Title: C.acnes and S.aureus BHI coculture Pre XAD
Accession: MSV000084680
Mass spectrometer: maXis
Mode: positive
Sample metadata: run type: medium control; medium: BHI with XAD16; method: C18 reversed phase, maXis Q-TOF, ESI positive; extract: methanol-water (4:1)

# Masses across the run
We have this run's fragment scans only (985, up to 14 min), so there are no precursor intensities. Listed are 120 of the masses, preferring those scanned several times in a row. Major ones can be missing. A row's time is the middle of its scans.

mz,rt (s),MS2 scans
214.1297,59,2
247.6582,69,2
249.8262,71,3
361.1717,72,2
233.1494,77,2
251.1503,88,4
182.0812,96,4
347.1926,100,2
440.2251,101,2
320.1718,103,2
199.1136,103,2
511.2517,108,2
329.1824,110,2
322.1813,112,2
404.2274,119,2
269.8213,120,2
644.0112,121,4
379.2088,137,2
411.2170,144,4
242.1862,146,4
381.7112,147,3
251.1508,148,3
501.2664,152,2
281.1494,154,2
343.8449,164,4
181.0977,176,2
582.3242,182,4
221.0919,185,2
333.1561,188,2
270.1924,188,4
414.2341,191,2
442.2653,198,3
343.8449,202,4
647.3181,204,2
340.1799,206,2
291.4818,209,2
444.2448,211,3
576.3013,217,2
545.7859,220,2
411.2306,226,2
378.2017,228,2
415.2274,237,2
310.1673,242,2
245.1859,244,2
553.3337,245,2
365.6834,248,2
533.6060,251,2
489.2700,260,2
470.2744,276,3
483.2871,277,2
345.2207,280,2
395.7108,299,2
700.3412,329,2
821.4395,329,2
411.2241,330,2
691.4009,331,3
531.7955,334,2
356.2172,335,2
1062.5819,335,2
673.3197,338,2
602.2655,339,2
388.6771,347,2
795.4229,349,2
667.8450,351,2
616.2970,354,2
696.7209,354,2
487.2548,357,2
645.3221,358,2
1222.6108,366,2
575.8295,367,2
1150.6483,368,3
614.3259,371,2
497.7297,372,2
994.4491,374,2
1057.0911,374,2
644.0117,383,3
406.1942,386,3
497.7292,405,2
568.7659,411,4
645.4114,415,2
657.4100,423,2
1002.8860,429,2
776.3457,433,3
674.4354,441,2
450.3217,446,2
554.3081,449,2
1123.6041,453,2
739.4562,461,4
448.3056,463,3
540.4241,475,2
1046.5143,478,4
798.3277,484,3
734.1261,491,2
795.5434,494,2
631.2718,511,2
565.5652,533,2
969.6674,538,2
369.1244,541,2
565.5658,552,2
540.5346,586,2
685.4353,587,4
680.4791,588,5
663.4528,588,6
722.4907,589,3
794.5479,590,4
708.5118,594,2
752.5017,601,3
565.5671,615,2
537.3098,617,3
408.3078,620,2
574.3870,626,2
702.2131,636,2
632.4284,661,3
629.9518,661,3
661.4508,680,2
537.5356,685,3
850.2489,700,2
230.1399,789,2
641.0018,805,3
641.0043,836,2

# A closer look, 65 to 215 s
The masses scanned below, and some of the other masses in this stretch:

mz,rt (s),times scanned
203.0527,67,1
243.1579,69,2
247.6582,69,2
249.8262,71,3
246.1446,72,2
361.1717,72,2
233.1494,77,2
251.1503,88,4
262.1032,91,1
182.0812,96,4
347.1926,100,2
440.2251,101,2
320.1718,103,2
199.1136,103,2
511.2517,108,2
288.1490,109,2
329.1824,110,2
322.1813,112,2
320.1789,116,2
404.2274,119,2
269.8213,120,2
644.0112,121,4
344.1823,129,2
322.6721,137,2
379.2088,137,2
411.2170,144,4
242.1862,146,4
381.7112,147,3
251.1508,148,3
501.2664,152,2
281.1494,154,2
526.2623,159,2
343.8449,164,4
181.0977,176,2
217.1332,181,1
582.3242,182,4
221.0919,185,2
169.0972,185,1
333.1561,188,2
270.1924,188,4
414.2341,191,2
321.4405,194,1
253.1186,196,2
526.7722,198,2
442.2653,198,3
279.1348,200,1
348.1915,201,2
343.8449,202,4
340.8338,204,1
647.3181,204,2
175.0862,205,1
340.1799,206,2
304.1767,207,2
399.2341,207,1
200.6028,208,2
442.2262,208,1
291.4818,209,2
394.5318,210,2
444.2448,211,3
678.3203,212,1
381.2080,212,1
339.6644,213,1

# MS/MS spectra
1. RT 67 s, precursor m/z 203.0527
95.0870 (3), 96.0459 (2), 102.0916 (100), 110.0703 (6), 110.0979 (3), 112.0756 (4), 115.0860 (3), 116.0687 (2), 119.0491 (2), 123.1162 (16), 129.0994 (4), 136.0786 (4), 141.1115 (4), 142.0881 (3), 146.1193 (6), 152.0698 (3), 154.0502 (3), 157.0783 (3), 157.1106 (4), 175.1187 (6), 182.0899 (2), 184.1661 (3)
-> No formula scored well. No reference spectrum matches.

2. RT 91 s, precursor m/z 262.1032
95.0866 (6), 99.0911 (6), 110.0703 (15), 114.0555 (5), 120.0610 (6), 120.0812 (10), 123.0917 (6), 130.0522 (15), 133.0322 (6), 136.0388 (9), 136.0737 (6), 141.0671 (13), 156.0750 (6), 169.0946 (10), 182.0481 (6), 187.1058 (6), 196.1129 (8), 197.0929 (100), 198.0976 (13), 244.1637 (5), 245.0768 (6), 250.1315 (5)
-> Ion formula probably C9H16N3O6+. This scan alone may not settle the call.

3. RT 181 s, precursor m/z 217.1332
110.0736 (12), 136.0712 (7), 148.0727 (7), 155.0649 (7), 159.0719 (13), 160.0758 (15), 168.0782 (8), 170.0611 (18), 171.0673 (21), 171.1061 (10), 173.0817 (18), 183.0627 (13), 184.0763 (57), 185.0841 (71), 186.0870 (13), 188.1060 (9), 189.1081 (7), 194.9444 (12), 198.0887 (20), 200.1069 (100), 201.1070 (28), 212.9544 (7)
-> Mass differences fit NH3 to 200.1069. Candidate ion formulas, none certain: C13H17N2O+ 0.93. Top candidate: [M+H]+ of C13H16N2O. If C13H17N2O+: peaks explained: 200.1069 C13H14NO+, 188.1060 C12H14NO+, 160.0758 C10H10NO+. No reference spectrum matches.

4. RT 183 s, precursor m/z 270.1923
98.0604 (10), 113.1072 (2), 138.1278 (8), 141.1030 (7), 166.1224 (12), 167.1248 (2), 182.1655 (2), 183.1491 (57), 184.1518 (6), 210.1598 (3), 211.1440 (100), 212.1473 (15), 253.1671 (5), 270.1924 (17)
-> [M+H]+ of C12H23N5O2; a weak lead is cyclo(L-Leu-Arg), CC(C)CC1NC(=O)C(CCCNC(=N)N)NC1=O or something close to it.
Candidates for C12H23N5O2 [M+H]+, with the chance of each:
- cyclo(L-Leu-Arg), CC(C)CC1NC(=O)C(CCCNC(=N)N)NC1=O 36%
- CCC(C)C1NC(=O)C(CCCNC(=N)N)NC1=O (in silico) 8%
- none of these 56%
Peak assignments:
- 98.0604: C5H8NO+
- 138.1278: C9H16N+
- 141.1030: C7H13N2O+
- 166.1224: C10H16NO+
- 183.1491: C10H19N2O+ (C2H5N3O lost)
- 211.1440: C11H19N2O2+ (CH5N3 lost)
- 253.1671: C12H21N4O2+ (NH3 lost)
- 270.1924: C12H24N5O2+ (precursor)

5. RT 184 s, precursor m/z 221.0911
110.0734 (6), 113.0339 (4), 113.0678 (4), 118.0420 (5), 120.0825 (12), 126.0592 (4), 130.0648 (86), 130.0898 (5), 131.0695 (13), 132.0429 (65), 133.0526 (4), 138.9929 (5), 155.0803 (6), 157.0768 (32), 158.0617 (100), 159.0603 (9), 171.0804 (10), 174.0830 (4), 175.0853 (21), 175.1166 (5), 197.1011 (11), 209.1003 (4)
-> Ion formula C11H13N2O3+; adduct and structure open. This scan alone may not settle the call. Much of the strong signal is not assigned to this ion.

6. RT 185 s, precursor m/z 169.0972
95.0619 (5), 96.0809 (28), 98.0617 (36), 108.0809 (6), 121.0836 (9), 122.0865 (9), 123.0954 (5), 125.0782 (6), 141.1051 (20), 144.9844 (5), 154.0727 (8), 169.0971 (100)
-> Ion formula C8H13N2O2+; adduct and structure open. This scan alone may not settle the call.

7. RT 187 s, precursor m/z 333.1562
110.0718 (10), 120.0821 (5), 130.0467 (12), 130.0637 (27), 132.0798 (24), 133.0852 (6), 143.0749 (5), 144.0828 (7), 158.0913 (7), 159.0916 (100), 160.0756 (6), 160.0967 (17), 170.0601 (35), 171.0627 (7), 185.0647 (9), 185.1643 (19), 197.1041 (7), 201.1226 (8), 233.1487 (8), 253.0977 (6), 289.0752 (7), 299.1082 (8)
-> Ion C16H21N4O4+, likely [M+H]+ of C16H20N4O4; structure open.
Candidates for C16H20N4O4 [M+H]+, with the chance of each:
- tryptophylglutamine, NC(=O)CCC(NC(=O)C(N)Cc1c[nH]c2ccccc12)C(=O)O 53%
- none of these 47%
Peak assignments:
- 110.0718: C5H8N3+
- 132.0798: C9H10N+
- 159.0916: C10H11N2+
- 160.0756: C10H10NO+
- 170.0601: C11H8NO+
- 197.1041: C8H13N4O2+
- 201.1226: C9H17N2O3+
- 253.0977: C15H13N2O2+

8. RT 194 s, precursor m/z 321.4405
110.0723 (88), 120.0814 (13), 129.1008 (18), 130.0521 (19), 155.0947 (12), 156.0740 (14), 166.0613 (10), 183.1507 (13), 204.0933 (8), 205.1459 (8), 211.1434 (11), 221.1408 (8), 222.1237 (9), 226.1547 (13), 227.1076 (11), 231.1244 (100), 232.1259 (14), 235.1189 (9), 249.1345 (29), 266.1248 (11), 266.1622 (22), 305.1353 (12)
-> By mass alone: 120.0814 C8H10N+. No formula scored well. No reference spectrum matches.

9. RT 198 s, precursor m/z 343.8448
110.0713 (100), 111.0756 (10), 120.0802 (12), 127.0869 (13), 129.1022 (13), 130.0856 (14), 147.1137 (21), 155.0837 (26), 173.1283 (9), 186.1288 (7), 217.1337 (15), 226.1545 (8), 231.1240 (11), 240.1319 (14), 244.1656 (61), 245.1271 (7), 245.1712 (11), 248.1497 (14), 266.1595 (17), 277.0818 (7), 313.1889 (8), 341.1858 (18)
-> By mass alone: 129.1022 C6H13N2O+, 127.0869 C6H11N2O+, 120.0802 C8H10N+, 110.0713 C5H8N3+. Possible markers: 110.0713 (histidine immonium). No formula scored well. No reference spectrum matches.

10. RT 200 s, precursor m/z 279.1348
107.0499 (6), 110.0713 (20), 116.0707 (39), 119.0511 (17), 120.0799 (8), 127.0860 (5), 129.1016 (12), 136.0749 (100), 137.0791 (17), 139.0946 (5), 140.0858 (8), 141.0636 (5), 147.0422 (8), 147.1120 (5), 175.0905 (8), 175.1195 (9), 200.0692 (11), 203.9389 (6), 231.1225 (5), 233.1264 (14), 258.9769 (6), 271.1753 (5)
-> Ion C14H19N2O4+, likely [M+H]+ of C14H18N2O4; structure open.
Peak assignments:
- 107.0499: C7H7O+
- 116.0707: C5H10NO2+
- 120.0799: C8H10N+
- 127.0860: C6H11N2O+
- 129.1016: C6H13N2O+
- 136.0749: C8H10NO+
- 147.1120: C6H15N2O2+

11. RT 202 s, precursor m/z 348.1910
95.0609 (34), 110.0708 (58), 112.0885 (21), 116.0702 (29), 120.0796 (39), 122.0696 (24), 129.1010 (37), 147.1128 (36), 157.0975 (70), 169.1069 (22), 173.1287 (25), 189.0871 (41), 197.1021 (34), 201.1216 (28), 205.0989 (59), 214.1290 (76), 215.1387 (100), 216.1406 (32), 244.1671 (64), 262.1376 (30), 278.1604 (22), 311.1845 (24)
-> By mass alone: 173.1287 C8H17N2O2+, 147.1128 C6H15N2O2+, 116.0702 C5H10NO2+, 110.0708 C5H8N3+, 95.0609 C5H7N2+. Possible markers: 110.0708 (histidine immonium). No formula scored well. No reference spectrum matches.

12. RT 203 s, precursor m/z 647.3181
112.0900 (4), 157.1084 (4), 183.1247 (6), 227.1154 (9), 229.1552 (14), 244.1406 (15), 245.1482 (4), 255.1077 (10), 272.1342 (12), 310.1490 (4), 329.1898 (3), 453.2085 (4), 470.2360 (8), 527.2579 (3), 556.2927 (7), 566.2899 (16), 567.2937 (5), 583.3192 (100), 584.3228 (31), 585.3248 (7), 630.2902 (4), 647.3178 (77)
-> Ion formula probably C26H47N8O9S+.
Peak assignments:
- 157.1084: C6H13N4O+
- 183.1247: C8H15N4O+
- 229.1552: C11H21N2O3+
- 244.1406: C9H18N5O3+
- 310.1490: C12H24NO8+
- 556.2927: C24H42N7O6S+ (C2H5NO3 lost)
- 583.3192: C25H43N8O8+ (CH4OS lost)
- 647.3178: C26H47N8O9S+ (precursor)

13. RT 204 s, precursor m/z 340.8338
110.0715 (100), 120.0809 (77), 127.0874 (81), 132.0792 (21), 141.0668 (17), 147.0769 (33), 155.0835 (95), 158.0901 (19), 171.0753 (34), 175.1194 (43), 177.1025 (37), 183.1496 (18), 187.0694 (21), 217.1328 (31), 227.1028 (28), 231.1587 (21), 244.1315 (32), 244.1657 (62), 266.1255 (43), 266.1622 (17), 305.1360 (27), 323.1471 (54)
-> By mass alone: 127.0874 C6H11N2O+, 120.0809 C8H10N+. Possible markers: 120.0809 (phenylalanine immonium). No formula scored well. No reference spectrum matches.

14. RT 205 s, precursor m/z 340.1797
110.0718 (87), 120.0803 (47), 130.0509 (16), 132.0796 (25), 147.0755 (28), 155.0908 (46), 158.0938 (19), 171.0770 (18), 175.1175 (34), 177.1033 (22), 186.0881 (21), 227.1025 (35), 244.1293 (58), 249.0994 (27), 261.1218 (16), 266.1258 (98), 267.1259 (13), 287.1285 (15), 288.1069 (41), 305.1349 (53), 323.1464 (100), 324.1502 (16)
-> By mass alone: 120.0803 C8H10N+. Possible markers: 120.0803 (phenylalanine immonium). No formula scored well. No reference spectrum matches.

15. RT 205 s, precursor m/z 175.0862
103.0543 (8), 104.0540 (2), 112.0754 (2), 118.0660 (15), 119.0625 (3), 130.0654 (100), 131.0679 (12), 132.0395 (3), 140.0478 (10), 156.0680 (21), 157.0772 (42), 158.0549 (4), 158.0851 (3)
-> Ion C10H11N2O+, likely [M+H]+ of C10H10N2O; structure open. This scan alone may not settle the call.
Candidates for C10H10N2O [M+H]+, with the chance of each:
- 2-amino-1-(1H-indol-3-yl)ethanone, NCC(=O)c1c[nH]c2ccccc12 31%
- none of these 69%
Peak assignments:
- 103.0543: C8H7+ (C2H4N2O lost)
- 118.0660: C8H8N+ (C2H3NO lost)
- 130.0654: C9H8N+ (CH3NO lost)
- 156.0680: C10H8N2+•

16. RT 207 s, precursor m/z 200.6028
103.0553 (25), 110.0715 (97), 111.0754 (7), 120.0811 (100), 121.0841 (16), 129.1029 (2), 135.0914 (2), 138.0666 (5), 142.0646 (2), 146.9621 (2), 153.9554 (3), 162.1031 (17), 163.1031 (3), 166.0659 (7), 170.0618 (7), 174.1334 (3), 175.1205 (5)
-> No formula scored well. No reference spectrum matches.

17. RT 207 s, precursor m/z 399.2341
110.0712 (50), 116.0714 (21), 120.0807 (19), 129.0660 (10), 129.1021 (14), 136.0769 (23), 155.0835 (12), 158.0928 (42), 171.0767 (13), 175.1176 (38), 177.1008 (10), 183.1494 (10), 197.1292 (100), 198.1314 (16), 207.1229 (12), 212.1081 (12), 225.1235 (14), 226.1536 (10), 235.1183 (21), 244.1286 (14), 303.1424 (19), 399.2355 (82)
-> [M+H]+ of C17H30N6O5; a weak lead is Pyroglutamylisoleucylarginine, CCC(C)C(NC(=O)C1CCC(=O)N1)C(=O)NC(CCCN=C(N)N)C(=O)O or something close to it.
Peak assignments:
- 110.0712: C5H8N3+
- 116.0714: C5H10NO2+
- 120.0807: C8H10N+
- 129.0660: C5H9N2O2+
- 129.1021: C6H13N2O+
- 158.0928: C6H12N3O2+
- 171.0767: C7H11N2O3+
- 177.1008: C8H11N5+•
- 183.1494: C10H19N2O+
- 197.1292: C10H17N2O2+
- 207.1229: C9H19O5+
- 225.1235: C11H17N2O3+
- 235.1183: C11H15N4O2+
- 244.1286: C10H18N3O4+
- 303.1424: C10H19N6O5+ (C7H12 lost)
- 399.2355: C17H31N6O5+ (precursor)

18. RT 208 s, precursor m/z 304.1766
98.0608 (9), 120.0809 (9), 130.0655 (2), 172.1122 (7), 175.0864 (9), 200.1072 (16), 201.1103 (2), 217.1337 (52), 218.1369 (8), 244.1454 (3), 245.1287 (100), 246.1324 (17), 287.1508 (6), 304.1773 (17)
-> Likely N=C(N)NCCCC1NC(=O)C(Cc2ccccc2)NC1=O or a close isomer (C15H21N5O2, [M+H]+).
Peak assignments:
- 98.0608: C5H8NO+
- 120.0809: C8H10N+
- 172.1122: C12H14N+
- 175.0864: C10H11N2O+
- 200.1072: C13H14NO+
- 217.1337: C13H17N2O+ (C2H5N3O lost)
- 245.1287: C14H17N2O2+ (CH5N3 lost)
- 287.1508: C15H19N4O2+ (NH3 lost)
- 304.1773: C15H22N5O2+ (precursor)

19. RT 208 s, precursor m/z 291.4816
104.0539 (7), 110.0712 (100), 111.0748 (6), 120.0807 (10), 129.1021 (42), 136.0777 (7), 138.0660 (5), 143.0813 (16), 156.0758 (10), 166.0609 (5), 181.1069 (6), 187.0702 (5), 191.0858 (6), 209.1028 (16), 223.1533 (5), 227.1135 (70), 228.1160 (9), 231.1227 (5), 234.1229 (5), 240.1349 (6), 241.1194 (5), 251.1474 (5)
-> No formula scored well. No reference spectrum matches.

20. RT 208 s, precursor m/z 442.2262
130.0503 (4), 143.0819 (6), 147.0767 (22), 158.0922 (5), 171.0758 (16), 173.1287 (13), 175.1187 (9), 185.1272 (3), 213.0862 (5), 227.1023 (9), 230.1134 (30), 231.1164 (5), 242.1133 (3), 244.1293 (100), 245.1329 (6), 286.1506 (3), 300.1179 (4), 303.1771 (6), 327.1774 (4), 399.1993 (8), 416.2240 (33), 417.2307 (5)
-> By mass alone: 171.0758 C7H11N2O3+, 147.0767 C5H11N2O3+. No formula scored well. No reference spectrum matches.

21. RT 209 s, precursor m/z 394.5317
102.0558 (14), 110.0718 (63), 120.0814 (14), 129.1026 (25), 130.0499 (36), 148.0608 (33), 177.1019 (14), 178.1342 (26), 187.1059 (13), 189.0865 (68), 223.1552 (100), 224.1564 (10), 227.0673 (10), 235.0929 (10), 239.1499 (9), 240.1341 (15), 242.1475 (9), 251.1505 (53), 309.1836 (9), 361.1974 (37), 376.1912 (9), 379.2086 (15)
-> By mass alone: 130.0499 C5H8NO3+, 129.1026 C6H13N2O+, 120.0814 C8H10N+. No formula scored well. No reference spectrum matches.

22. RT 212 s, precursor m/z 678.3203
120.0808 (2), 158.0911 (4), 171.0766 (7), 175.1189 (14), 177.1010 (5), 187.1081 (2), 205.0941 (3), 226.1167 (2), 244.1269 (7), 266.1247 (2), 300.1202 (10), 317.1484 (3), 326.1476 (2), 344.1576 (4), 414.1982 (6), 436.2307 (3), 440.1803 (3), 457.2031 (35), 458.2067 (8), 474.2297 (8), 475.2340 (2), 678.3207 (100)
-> Ion formula probably C29H44N9O10+. This scan alone may not settle the call.
Peak assignments:
- 120.0808: C8H10N+
- 171.0766: C7H11N2O3+
- 175.1189: C6H15N4O2+
- 177.1010: C8H11N5+•
- 187.1081: C8H15N2O3+
- 457.2031: C18H29N6O8+
- 474.2297: C18H32N7O8+
- 678.3207: C29H44N9O10+ (precursor)

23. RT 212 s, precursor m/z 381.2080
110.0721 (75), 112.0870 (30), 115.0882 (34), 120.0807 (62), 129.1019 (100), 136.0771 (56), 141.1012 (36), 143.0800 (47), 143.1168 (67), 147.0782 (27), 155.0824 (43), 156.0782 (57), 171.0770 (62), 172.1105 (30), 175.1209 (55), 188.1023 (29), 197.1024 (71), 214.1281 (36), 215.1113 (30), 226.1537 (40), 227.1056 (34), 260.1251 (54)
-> By mass alone: 120.0807 C8H10N+. Possible markers: 120.0807 (phenylalanine immonium). No formula scored well. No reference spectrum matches.

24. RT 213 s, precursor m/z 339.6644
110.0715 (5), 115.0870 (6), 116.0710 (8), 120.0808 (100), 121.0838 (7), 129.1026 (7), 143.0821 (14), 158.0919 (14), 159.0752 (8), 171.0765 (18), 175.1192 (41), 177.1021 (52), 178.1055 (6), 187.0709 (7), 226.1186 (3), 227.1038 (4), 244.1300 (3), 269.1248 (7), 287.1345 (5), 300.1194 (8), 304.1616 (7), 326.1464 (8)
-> By mass alone: 129.1026 C6H13N2O+, 120.0808 C8H10N+, 116.0710 C5H10NO2+, 115.0870 C5H11N2O+. Possible markers: 120.0808 (phenylalanine immonium). No formula scored well. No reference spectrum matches.

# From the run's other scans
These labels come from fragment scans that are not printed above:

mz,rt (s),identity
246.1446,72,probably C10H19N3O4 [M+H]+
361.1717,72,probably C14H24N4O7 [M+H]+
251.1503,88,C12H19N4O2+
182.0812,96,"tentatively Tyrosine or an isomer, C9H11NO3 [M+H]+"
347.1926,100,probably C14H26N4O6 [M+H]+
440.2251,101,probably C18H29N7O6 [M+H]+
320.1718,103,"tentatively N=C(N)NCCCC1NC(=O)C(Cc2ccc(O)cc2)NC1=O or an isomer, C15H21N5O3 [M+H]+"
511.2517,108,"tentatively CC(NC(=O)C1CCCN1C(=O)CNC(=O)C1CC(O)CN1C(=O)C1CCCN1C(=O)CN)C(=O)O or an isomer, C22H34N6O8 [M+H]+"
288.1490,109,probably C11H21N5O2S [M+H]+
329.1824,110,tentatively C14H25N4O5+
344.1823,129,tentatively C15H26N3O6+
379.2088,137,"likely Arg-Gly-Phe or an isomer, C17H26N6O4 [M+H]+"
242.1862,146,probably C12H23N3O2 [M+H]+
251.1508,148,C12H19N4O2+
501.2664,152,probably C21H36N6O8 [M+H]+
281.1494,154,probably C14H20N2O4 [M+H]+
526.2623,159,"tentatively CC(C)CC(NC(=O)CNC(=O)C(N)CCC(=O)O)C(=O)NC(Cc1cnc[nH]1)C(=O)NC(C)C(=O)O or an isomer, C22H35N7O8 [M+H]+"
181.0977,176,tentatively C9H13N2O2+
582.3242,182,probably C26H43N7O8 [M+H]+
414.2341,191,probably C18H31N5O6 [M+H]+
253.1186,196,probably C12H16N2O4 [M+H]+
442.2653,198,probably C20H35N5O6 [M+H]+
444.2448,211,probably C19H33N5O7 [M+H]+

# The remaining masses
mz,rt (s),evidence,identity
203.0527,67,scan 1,no label
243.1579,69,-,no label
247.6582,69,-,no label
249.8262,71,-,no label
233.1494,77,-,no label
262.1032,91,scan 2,tentatively C9H16N3O6+
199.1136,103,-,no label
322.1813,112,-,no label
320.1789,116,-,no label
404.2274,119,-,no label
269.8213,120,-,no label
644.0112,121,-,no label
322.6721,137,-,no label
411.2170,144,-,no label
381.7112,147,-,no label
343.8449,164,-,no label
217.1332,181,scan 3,no label
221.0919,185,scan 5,probably C11H13N2O3+ (the spectrum may be mixed)
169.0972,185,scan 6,probably C8H13N2O2+
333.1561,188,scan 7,probably C16H20N4O4 [M+H]+
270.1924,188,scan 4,"tentatively cyclo(L-Leu-Arg) or an isomer, C12H23N5O2 [M+H]+"
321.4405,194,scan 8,no label
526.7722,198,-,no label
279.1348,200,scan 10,probably C14H18N2O4 [M+H]+
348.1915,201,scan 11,no label
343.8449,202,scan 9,no label
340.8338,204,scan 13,no label
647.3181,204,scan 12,tentatively C26H47N8O9S+
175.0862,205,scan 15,probably C10H10N2O [M+H]+
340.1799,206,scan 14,no label
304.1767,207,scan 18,"likely N=C(N)NCCCC1NC(=O)C(Cc2ccccc2)NC1=O or an isomer, C15H21N5O2 [M+H]+"
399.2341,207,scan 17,"tentatively Pyroglutamylisoleucylarginine or an isomer, C17H30N6O5 [M+H]+"
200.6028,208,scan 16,no label
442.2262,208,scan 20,no label
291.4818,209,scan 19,no label
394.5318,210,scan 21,no label
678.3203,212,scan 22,tentatively C29H44N9O10+
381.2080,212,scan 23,no label
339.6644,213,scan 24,no label